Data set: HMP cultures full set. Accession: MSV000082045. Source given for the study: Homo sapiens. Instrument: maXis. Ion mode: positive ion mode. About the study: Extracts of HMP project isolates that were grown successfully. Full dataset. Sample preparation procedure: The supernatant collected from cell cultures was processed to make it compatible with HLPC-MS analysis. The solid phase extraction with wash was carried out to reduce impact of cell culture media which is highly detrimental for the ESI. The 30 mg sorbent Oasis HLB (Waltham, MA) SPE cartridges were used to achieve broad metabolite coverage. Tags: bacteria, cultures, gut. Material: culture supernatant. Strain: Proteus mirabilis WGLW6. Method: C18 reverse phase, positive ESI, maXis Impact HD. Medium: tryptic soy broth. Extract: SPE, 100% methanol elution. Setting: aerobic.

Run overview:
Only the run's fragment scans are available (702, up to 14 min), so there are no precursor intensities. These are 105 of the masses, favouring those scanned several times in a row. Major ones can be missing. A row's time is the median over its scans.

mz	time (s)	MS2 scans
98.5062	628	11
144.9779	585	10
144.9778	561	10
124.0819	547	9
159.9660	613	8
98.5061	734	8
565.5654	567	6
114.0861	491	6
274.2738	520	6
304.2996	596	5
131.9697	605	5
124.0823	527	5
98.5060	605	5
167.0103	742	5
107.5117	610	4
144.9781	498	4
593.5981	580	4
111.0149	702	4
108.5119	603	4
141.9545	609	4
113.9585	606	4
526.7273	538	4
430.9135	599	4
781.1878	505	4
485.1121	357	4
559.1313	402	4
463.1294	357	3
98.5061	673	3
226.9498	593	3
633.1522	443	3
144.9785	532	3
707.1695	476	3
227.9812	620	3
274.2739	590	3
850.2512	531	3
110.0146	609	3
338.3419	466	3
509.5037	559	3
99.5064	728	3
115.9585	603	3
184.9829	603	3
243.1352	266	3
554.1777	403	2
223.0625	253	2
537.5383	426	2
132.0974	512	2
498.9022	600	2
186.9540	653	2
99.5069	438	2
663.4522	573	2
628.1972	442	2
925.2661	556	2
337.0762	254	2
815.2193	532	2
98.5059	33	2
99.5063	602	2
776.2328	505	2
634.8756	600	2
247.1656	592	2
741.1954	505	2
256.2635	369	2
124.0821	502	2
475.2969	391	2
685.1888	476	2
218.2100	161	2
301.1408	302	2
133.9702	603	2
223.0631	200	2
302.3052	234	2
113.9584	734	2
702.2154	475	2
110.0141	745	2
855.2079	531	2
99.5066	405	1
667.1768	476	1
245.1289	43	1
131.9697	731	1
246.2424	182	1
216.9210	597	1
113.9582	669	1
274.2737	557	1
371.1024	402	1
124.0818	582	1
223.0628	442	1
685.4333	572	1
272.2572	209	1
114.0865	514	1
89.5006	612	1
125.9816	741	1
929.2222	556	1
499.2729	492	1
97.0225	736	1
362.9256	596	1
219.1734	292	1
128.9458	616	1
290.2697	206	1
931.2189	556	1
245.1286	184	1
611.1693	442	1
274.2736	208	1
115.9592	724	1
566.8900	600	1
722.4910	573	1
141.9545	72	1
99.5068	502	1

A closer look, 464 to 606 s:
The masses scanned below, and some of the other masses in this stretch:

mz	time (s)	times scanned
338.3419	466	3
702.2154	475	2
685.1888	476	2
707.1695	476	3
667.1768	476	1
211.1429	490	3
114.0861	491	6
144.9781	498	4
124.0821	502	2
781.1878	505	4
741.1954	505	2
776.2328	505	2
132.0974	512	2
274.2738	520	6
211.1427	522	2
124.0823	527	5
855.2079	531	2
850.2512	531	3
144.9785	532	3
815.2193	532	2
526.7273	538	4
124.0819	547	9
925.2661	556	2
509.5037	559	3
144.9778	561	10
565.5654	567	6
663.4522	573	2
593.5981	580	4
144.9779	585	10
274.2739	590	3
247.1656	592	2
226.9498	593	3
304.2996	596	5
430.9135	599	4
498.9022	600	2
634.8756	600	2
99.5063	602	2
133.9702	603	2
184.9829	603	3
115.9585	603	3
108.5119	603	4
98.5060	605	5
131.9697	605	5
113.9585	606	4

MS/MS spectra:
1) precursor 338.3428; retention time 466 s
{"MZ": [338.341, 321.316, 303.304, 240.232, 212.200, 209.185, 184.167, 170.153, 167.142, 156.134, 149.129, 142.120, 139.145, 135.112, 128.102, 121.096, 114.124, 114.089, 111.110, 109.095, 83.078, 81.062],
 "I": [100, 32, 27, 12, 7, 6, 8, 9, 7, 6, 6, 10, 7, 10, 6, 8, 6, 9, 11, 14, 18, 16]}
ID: Likely the lipid FA 22:1 amide (C22H43NO, [M+H]+).

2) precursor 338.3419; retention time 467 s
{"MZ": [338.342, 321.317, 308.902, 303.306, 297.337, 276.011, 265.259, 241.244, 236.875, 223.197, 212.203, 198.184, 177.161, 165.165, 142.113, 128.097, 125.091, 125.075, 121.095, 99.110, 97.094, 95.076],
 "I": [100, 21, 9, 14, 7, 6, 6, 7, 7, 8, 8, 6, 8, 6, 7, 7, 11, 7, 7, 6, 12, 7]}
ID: Ion formula probably C22H44NO+.

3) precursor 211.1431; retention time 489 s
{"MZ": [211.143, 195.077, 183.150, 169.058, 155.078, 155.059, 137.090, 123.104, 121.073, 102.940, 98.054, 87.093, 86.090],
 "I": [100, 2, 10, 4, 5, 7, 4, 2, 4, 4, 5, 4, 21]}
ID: Ion formula probably C11H19N2O2+. A better scan would help confirm this.

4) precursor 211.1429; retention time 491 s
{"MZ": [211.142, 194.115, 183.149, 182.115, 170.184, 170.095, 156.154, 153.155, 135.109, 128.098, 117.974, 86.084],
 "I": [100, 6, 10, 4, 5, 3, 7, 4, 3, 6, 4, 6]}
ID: Ion formula probably C11H19N2O2+.

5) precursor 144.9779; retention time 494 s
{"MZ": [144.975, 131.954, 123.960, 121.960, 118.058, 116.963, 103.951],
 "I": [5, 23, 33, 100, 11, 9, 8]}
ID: Reads as inorganic or metal-containing ion. A better scan would help confirm this.

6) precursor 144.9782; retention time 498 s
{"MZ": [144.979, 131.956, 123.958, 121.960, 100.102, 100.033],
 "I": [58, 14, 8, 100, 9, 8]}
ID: Reads as inorganic or metal-containing ion.

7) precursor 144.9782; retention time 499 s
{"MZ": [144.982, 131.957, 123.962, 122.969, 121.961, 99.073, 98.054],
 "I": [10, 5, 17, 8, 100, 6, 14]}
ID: Reads as inorganic or metal-containing ion.

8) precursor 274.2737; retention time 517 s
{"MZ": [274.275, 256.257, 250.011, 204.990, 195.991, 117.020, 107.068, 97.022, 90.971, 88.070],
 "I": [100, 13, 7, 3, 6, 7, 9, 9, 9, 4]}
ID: Ion formula probably C16H36NO2+. A better scan would help confirm this.

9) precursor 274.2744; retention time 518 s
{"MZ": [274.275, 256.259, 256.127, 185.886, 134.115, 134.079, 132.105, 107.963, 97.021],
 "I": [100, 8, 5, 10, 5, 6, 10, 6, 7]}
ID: Ion formula probably C16H36NO2+.

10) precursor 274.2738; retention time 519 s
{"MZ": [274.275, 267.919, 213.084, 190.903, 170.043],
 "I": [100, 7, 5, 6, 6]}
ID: Ion formula probably C16H36NO2+.

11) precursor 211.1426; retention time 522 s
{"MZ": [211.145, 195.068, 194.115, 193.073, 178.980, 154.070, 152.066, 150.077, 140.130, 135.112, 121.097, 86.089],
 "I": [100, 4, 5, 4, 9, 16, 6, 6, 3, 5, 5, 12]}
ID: Ion formula probably C11H19N2O2+. A better scan would help confirm this.

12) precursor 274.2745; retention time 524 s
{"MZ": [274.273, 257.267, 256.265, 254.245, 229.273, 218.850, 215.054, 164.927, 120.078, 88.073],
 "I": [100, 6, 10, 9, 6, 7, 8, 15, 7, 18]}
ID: Ion formula C16H36NO2+; adduct and structure open.

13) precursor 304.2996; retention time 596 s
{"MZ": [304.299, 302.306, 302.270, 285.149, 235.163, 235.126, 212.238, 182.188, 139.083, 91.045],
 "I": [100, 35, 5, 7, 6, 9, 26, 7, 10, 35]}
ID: Ion formula probably C21H38N+.

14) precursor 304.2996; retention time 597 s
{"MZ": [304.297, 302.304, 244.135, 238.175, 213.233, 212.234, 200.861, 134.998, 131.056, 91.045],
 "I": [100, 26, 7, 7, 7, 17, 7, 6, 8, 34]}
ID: Ion formula probably C21H38N+.

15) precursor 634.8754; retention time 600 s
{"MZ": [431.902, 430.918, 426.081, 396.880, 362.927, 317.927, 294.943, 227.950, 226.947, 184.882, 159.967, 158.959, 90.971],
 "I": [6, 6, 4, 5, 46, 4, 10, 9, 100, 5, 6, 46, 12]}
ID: Reads as salt cluster ion.

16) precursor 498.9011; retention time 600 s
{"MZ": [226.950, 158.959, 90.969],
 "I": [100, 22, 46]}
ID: Reads as salt cluster ion.

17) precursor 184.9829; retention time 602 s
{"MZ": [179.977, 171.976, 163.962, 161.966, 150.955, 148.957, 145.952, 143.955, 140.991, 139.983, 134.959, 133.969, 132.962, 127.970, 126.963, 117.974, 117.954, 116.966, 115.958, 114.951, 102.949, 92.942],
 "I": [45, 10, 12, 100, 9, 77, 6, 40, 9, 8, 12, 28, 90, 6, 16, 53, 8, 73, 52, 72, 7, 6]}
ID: Reads as inorganic or metal-containing ion.

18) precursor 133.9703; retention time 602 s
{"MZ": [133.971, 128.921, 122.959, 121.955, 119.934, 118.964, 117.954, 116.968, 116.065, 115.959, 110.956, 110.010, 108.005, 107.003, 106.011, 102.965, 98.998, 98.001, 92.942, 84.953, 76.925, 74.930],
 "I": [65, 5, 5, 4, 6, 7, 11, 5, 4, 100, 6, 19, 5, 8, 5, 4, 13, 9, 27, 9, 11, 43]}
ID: Reads as inorganic or metal-containing ion.

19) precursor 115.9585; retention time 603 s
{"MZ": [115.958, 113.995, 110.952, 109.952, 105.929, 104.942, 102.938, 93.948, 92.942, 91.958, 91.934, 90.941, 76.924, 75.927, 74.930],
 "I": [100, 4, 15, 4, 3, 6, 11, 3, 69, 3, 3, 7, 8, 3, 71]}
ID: Reads as inorganic or metal-containing ion.

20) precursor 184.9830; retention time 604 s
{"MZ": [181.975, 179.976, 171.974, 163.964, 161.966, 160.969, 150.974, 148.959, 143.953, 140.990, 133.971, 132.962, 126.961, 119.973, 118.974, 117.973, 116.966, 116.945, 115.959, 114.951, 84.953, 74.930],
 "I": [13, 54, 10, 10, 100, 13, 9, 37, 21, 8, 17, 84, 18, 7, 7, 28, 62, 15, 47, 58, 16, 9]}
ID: Reads as inorganic or metal-containing ion.

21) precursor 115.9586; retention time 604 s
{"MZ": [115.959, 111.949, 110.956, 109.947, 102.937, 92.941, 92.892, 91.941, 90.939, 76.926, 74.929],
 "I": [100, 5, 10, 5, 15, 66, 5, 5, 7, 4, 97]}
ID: Reads as inorganic or metal-containing ion.

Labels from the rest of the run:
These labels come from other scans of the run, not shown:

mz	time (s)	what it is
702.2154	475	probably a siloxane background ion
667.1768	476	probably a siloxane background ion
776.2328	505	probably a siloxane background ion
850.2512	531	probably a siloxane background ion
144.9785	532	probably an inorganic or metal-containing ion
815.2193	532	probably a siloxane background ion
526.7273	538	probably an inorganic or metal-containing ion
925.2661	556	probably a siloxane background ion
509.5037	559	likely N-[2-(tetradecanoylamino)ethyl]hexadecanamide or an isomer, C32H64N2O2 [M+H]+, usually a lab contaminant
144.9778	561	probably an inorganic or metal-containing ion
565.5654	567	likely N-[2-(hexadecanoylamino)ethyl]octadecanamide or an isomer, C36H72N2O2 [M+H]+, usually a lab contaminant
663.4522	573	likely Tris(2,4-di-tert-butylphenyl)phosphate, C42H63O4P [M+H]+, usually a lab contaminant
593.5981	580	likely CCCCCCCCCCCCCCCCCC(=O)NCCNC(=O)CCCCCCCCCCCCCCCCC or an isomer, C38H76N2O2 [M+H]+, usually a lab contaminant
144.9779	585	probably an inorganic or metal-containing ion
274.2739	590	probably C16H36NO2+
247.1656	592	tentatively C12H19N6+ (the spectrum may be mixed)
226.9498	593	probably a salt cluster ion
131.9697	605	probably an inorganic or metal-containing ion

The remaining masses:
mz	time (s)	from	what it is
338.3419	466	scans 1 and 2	likely FA 22:1 amide, C22H43NO [M+H]+, usually a lab contaminant
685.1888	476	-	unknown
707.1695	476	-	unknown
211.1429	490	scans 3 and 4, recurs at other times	tentatively C11H19N2O2+ (perhaps background, or a peak's tail)
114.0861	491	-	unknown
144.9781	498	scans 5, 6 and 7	probably an inorganic or metal-containing ion
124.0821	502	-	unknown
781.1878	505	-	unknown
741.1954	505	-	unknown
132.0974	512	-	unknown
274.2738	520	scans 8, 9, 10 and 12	tentatively C16H36NO2+
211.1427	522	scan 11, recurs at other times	tentatively C11H19N2O2+ (perhaps background, or a peak's tail)
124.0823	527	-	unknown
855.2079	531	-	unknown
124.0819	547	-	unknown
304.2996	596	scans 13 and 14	tentatively C21H38N+
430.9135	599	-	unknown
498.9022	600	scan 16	probably a salt cluster ion
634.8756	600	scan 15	probably a salt cluster ion
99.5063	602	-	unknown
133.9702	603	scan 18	probably an inorganic or metal-containing ion
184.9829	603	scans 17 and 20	probably an inorganic or metal-containing ion
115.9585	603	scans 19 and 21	probably an inorganic or metal-containing ion
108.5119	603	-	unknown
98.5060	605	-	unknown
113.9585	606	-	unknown